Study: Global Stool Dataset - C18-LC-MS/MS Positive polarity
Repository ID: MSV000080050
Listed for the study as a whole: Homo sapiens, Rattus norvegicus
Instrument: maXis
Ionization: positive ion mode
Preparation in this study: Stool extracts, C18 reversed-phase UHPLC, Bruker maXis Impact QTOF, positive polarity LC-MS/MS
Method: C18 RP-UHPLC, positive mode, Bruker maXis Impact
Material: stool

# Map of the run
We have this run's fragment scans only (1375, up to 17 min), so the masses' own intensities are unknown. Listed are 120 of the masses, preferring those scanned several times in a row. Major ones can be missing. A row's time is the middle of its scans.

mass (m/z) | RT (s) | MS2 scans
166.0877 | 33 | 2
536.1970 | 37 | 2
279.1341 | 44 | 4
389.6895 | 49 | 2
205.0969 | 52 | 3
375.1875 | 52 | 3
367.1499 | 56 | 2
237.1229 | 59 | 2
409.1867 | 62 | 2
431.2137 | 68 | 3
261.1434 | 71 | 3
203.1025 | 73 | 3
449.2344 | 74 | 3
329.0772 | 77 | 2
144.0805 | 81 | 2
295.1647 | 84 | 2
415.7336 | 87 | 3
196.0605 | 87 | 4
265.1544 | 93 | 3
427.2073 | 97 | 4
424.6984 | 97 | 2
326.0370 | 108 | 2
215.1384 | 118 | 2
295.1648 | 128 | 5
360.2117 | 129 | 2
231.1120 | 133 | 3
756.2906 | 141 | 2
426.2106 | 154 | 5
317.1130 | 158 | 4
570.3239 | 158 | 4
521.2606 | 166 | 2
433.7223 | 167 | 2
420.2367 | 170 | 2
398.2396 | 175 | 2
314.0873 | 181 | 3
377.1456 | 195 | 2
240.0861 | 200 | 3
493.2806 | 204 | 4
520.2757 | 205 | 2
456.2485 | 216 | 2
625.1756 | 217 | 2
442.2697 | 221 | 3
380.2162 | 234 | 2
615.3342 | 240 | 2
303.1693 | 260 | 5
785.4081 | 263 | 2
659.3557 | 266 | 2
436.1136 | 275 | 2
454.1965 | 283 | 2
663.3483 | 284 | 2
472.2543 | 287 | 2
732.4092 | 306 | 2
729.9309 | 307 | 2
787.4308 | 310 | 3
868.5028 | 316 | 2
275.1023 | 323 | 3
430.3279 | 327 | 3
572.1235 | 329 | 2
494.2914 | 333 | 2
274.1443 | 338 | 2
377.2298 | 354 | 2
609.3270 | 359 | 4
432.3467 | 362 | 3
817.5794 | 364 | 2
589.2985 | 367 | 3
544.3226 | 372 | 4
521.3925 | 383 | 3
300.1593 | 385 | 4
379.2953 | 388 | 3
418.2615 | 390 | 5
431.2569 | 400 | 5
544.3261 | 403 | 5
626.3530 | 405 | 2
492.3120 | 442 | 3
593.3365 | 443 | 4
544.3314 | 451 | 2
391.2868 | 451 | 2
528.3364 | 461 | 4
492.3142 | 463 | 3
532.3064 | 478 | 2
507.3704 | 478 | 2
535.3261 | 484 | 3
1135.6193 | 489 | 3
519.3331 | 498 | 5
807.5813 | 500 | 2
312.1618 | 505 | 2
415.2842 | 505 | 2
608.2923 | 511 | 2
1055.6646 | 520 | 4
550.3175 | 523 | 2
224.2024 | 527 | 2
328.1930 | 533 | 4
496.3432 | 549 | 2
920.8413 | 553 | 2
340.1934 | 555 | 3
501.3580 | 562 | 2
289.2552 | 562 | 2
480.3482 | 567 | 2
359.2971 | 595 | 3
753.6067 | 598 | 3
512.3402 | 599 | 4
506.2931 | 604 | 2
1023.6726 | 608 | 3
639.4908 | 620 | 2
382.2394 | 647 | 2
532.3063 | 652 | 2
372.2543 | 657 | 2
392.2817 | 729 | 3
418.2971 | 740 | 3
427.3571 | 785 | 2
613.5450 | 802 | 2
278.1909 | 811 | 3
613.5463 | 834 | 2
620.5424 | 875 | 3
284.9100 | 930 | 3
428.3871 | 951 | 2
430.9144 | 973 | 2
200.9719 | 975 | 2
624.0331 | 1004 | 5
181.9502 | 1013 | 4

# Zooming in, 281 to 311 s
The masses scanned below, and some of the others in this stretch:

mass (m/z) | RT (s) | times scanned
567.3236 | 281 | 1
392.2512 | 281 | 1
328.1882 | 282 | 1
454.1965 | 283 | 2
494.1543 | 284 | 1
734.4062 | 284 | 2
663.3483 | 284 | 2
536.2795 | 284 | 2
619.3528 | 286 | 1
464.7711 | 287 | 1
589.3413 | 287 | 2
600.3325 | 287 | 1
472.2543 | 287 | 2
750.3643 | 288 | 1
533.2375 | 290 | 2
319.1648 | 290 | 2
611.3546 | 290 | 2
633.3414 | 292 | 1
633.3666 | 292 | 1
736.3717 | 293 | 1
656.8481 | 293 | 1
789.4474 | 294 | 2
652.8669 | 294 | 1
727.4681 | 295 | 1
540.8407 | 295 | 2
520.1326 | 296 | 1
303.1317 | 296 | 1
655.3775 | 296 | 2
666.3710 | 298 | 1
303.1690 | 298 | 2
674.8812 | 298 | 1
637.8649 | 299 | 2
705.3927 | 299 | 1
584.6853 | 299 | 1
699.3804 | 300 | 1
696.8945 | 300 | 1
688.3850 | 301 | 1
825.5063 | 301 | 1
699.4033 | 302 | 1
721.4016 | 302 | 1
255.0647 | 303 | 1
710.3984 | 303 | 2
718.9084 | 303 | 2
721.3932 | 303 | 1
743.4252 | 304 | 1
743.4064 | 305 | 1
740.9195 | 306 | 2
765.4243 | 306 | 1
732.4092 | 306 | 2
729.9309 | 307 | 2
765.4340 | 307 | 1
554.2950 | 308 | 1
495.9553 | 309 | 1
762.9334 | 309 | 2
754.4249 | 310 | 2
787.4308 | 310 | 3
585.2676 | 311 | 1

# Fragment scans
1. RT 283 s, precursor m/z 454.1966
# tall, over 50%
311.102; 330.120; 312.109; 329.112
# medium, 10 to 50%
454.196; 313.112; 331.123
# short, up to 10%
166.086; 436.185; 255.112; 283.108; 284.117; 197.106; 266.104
Tentative formulas, best first: C24H28N3O6+ 0.09. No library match.

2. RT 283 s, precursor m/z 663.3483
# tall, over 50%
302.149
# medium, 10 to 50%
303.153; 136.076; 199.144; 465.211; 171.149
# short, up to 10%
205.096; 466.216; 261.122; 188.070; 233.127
[M+H]+ of C35H46N6O7; probably Tynorphin, CC(C)C(N)C(=O)NC(C(=O)NC(Cc1ccc(O)cc1)C(=O)N1CCCC1C(=O)NC(Cc1c[nH]c2ccccc12)C(=O)O)C(C)C or a near isomer. Class: Polypeptides.
Peak formulas, by exact mass: 199.144 = C10H19N2O2+; 171.149 = C9H19N2O+; 136.076 = C8H10NO+

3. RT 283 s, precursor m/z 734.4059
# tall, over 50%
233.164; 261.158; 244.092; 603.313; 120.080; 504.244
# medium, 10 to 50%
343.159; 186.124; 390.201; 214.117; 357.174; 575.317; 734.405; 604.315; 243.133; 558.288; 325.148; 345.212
C35H56N7O10+; most likely C35H55N7O10 as [M+H]+. No structure assigned.
Peak formulas, by exact mass: 734.405 = C35H56N7O10+ precursor; 186.124 = C8H16N3O2+

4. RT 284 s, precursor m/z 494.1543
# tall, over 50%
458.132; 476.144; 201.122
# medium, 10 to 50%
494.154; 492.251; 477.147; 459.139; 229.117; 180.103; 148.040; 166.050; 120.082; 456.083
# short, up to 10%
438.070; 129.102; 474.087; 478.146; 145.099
Neutral losses: H2O to 476.144, 2 H2O to 458.132. Formula: undetermined. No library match.

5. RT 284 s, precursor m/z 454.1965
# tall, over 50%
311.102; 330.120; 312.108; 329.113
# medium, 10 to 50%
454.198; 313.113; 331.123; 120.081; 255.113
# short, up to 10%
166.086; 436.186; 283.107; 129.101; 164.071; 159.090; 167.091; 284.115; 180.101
Formula: undetermined. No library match.

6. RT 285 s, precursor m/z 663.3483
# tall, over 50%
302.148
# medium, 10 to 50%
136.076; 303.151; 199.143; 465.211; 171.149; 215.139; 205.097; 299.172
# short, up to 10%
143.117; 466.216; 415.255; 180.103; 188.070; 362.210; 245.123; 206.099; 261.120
[M+H]+ of C35H46N6O7; probably Tynorphin, CC(C)C(N)C(=O)NC(C(=O)NC(Cc1ccc(O)cc1)C(=O)N1CCCC1C(=O)NC(Cc1c[nH]c2ccccc12)C(=O)O)C(C)C or a near isomer. Class: Polypeptides.
Peak formulas, by exact mass: 261.120 = C9H17N4O5+; 215.139 = C10H19N2O3+; 205.097 = C11H13N2O2+; 188.070 = C11H10NO2+; 180.103 = C10H14NO2+; 171.149 = C9H19N2O+; 136.076 = C8H10NO+

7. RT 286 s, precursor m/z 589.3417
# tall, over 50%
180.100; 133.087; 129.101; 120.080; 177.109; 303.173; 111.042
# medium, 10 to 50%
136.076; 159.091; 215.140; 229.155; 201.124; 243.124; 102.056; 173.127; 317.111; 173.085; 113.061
Low-mass fragments fit 102.056 C4H8NO2+. Formula: undetermined. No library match.

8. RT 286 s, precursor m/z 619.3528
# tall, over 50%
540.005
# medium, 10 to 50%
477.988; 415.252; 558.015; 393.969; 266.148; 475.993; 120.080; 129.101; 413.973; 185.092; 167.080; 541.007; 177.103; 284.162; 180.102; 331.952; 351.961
Tentative composition C30H47N6O8+. A better scan would help confirm this. Some main peaks are unassigned, so the spectrum may be mixed.

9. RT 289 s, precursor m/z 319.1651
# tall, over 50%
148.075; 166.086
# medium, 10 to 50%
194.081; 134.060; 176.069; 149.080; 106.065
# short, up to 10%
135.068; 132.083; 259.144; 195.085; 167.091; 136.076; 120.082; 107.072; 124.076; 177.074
C17H23N2O4+; most likely C17H22N2O4 as [M+H]+. No structure assigned.
Peak formulas, by exact mass: 259.144 = C15H19N2O2+ loss of C2H4O2; 194.081 = C10H12NO3+; 166.086 = C9H12NO2+; 148.075 = C9H10NO+; 136.076 = C8H10NO+; 134.060 = C8H8NO+; 132.083 = C9H10N+; 124.076 = C7H10NO+; 107.072 = C4H11O3+; 106.065 = C7H8N+

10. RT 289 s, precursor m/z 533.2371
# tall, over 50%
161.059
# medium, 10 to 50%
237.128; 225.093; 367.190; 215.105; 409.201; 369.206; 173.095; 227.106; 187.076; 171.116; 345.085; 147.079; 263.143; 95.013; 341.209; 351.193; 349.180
C28H37O10+; most likely C28H36O10 as [M+H]+. No structure assigned. A better scan would help confirm this.
Peak formulas, by exact mass: 409.201 = C25H29O5+; 369.206 = C23H29O4+; 367.190 = C23H27O4+; 351.193 = C23H27O3+; 349.180 = C23H25O3+; 345.085 = C14H17O10+; 341.209 = C22H29O3+; 263.143 = C19H19O+; 237.128 = C17H17O+; 227.106 = C15H15O2+; 225.093 = C15H13O2+; 187.076 = C12H11O2+; 173.095 = C12H13O+; 171.116 = C13H15+; 161.059 = C10H9O2+; 147.079 = C10H11O+; 95.013 = C5H3O2+
Candidates for C28H36O10 [M+H]+, with the chance of each: Nomilinic acid, CC(=O)OC(CC(=O)O)C1(C)C(C(C)(C)O)CC(=O)C2(C)C1CCC1(C)C(c3ccoc3)OC(=O)C3OC312 (39%); CC(=O)OC(C)(C)C1C(=O)CC2(C)C(CCC3(C)C(c4ccoc4)OC(=O)C4OC432)C1(C)C(O)CC(=O)O (5%); CC(=O)OC1CC2C(C)(C)OC(=O)CC(O)C2(C)C2C(O)CC3(C)C(c4ccoc4)OC(=O)C4OC43C12C (4%); not listed (52%)

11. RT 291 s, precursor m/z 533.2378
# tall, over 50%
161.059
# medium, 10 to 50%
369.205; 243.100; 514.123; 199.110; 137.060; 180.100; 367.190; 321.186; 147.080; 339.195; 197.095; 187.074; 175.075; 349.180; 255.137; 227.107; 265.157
Tentative formulas, best first: C26H38NaO10+ 0.09; C23H37N2O12+ 0.08. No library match.

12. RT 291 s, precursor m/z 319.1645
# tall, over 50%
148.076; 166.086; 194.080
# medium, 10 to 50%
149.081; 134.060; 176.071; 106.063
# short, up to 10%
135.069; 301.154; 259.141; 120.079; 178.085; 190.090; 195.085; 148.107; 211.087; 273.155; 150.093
C17H23N2O4+; most likely C17H22N2O4 as [M+H]+. No structure assigned.
Peak formulas, by exact mass: 301.154 = C17H21N2O3+ loss of H2O; 194.080 = C10H12NO3+; 176.071 = C10H10NO2+; 166.086 = C9H12NO2+; 150.093 = C9H12NO+; 148.076 = C9H10NO+; 134.060 = C8H8NO+

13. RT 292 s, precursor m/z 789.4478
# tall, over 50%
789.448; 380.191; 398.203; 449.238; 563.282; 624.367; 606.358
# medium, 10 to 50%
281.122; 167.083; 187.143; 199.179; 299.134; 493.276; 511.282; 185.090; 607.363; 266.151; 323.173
Tentative composition C38H61N8O10+. A better scan would help confirm this.
Peak formulas, by exact mass: 789.448 = C38H61N8O10+ precursor; 266.151 = C13H20N3O3+; 167.083 = C8H11N2O2+

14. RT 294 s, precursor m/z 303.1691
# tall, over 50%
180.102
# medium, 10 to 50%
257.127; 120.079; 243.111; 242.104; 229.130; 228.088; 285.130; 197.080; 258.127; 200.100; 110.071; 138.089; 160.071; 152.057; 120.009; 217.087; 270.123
Tentative composition C17H23N2O3+. A better scan would help confirm this.

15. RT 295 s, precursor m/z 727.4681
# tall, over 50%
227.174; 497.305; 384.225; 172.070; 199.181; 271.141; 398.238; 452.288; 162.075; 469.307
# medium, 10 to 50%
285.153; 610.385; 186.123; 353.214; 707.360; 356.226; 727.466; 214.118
Tentative formulas, best first: C40H63N4O8+ 0.09. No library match.

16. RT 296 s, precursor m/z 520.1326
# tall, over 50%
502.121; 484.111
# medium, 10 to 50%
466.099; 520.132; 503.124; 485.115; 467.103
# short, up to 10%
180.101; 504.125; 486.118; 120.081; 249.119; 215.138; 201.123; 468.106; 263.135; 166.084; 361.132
Neutral losses: H2O to 502.121, 2 H2O to 484.111, 3 H2O to 466.099. Formula: undetermined. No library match.

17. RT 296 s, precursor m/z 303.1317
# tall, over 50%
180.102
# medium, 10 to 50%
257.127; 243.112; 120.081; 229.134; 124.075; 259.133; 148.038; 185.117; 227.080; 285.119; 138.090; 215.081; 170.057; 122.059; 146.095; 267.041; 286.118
Neutral losses: H2O to 285.119, CH2O2 to 257.127, C2H4O2 to 243.112. Tentative formulas, best first: C11H19N4O6+ 0.18. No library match.

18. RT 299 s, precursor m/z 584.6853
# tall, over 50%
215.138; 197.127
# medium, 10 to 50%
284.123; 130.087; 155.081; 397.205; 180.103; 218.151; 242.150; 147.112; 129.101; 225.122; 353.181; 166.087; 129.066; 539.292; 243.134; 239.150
Low-mass fragments fit 147.112 C6H15N2O2+. Formula: undetermined. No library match.

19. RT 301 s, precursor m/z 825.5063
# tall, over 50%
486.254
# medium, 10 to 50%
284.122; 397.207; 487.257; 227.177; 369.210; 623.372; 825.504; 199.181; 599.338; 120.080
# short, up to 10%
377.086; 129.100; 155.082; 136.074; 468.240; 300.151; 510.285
Tentative composition C39H69N8O11+.
Peak formulas, by exact mass: 825.504 = C39H69N8O11+ precursor; 227.177 = C12H23N2O2+; 199.181 = C11H23N2O+; 155.082 = C7H11N2O2+

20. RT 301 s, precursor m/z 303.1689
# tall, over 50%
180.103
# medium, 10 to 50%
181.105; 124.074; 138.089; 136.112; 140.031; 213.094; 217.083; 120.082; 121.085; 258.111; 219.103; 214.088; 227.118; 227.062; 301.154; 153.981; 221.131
Tentative composition C17H23N2O3+. A better scan would help confirm this.
Peak formulas, by exact mass: 258.111 = C15H16NO3+ loss of C2H7N; 227.118 = C14H15N2O+ loss of C3H8O2; 219.103 = C13H15O3+ loss of C4H8N2; 214.088 = C13H12NO2+ loss of C4H11NO; 180.103 = C10H14NO2+; 136.112 = C9H14N+; 124.074 = C7H10NO+; 121.085 = C5H13O3+

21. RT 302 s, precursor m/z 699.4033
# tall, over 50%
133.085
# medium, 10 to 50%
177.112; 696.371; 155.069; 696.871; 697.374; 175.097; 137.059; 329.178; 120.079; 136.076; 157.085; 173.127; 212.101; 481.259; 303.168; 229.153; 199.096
Best formula C42H47FN8O as [M+H]+; not identified further.
Peak formulas, by exact mass: 303.168 = C13H19N8O+; 199.096 = C11H11N4+; 175.097 = C9H11N4+

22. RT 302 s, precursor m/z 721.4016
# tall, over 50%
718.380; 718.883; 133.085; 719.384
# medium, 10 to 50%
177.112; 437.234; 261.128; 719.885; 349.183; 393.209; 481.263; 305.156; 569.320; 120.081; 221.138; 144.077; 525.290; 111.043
Tentative composition C43H53N4O6+. A better scan would help confirm this.
Peak formulas, by exact mass: 305.156 = C21H21O2+; 261.128 = C19H17O+; 144.077 = C5H10N3O2+

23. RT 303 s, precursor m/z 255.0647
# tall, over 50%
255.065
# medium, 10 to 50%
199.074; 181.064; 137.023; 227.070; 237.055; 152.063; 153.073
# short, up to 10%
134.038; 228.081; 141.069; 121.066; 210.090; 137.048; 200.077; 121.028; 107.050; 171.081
Tentative composition C15H11O4+.
Peak formulas, by exact mass: 255.065 = C15H11O4+ precursor; 237.055 = C15H9O3+ loss of H2O; 227.070 = C14H11O3+ loss of CO; 199.074 = C13H11O2+ loss of C2O2; 181.064 = C13H9O+ loss of C2H2O3; 171.081 = C12H11O+ loss of C3O3; 141.069 = C11H9+; 137.023 = C7H5O3+; 121.028 = C7H5O2+; 107.050 = C7H7O+
Candidates for C15H10O4 [M+H]+, with the chance of each: Daidzein, O=c1c(-c2ccc(O)cc2)coc2cc(O)ccc12 (28%); Hispidol, O=C1C(=Cc2ccc(O)cc2)Oc2cc(O)ccc21 (12%); not listed (60%)

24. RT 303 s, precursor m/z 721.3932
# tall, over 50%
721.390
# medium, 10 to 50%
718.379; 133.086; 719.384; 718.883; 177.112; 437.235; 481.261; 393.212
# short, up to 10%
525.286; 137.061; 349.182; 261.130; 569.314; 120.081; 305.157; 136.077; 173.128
Tentative composition C43H53N4O6+. A better scan would help confirm this.
Peak formulas, by exact mass: 349.182 = C23H25O3+; 305.157 = C21H21O2+; 261.130 = C19H17O+; 173.128 = C8H17N2O2+; 137.061 = C8H9O2+; 136.077 = C8H10NO+

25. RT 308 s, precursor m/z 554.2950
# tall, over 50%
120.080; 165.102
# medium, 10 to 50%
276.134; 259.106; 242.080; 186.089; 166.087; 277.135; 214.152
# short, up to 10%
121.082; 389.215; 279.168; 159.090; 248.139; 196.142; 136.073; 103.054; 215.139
C29H40N5O6+; most likely C29H39N5O6 as [M+H]+. No structure assigned. Class: Polypeptides.
Peak formulas, by exact mass: 389.215 = C26H29O3+; 279.168 = C10H23N4O5+; 215.139 = C10H19N2O3+; 196.142 = C5H18N5O3+; 166.087 = C9H12NO2+; 165.102 = C9H13N2O+; 159.090 = C10H11N2+; 136.073 = C3H10N3O3+; 103.054 = C8H7+
Candidates for C29H39N5O6 [M+H]+, with the chance of each: CC(C)CC(NC(=O)C(CCC(N)=O)NC(=O)C(N)Cc1ccccc1)C(=O)NC(Cc1ccccc1)C(=O)O (in silico) (11%); CCC(C)C(NC(=O)C(CCC(N)=O)NC(=O)C(N)Cc1ccccc1)C(=O)NC(Cc1ccccc1)C(=O)O (in silico) (6%); not listed (83%)

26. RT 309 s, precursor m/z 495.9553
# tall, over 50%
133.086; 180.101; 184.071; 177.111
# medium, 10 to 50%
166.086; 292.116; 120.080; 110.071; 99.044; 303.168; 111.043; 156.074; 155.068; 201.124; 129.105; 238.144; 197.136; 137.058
Formula: undetermined. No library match.

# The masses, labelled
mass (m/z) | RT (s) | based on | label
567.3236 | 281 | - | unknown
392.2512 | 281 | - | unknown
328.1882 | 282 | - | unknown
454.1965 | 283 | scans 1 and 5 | unknown
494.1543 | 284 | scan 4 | unknown
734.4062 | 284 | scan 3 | probably C35H55N7O10 [M+H]+
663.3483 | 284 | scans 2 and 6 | likely Tynorphin or an isomer, C35H46N6O7 [M+H]+
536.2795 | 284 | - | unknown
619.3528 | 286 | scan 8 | tentatively C30H47N6O8+ (the spectrum may be mixed)
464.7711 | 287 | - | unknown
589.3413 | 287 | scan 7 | unknown
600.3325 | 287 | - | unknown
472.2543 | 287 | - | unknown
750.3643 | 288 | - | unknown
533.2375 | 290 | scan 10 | probably C28H36O10 [M+H]+
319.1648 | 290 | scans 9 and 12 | probably C17H22N2O4 [M+H]+
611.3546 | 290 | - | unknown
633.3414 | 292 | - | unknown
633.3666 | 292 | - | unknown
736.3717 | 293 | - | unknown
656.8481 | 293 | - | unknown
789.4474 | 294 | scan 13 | tentatively C38H61N8O10+
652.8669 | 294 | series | likely a PEG-type polymer or detergent, one of a series 44.026 Da apart in neutral mass
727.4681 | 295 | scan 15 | unknown
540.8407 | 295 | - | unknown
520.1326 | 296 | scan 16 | unknown
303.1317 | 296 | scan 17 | unknown
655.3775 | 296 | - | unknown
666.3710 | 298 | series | likely a PEG-type polymer or detergent, one of a series 44.026 Da apart in neutral mass
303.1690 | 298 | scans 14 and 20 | tentatively C17H23N2O3+
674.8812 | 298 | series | likely a PEG-type polymer or detergent, one of a series 44.026 Da apart in neutral mass
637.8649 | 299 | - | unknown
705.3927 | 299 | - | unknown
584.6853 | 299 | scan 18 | unknown
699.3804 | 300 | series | likely a PEG-type polymer or detergent, one of a series 44.026 Da apart in neutral mass
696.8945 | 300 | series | likely a PEG-type polymer or detergent, one of a series 44.026 Da apart in neutral mass
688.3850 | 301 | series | likely a PEG-type polymer or detergent, one of a series 44.026 Da apart in neutral mass
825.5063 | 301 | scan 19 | tentatively C39H69N8O11+
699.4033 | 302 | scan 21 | probably C42H47FN8O [M+H]+
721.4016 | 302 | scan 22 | tentatively C43H53N4O6+
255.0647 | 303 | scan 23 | tentatively C15H11O4+
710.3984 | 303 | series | likely a PEG-type polymer or detergent, one of a series 44.026 Da apart in neutral mass
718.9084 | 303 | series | likely a PEG-type polymer or detergent, one of a series 44.026 Da apart in neutral mass
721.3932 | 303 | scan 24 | tentatively C43H53N4O6+
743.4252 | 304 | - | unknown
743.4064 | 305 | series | likely a PEG-type polymer or detergent, one of a series 44.026 Da apart in neutral mass
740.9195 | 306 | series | likely a PEG-type polymer or detergent, one of a series 44.026 Da apart in neutral mass
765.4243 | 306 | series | likely a PEG-type polymer or detergent, one of a series 44.026 Da apart in neutral mass
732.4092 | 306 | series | likely a PEG-type polymer or detergent, one of a series 44.026 Da apart in neutral mass
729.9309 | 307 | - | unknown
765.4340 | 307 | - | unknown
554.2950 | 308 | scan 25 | probably C29H39N5O6 [M+H]+
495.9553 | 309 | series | likely a PEG-type polymer or detergent, one of a series 44.026 Da apart in neutral mass
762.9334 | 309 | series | likely a PEG-type polymer or detergent, one of a series 44.026 Da apart in neutral mass
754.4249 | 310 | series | likely a PEG-type polymer or detergent, one of a series 44.026 Da apart in neutral mass
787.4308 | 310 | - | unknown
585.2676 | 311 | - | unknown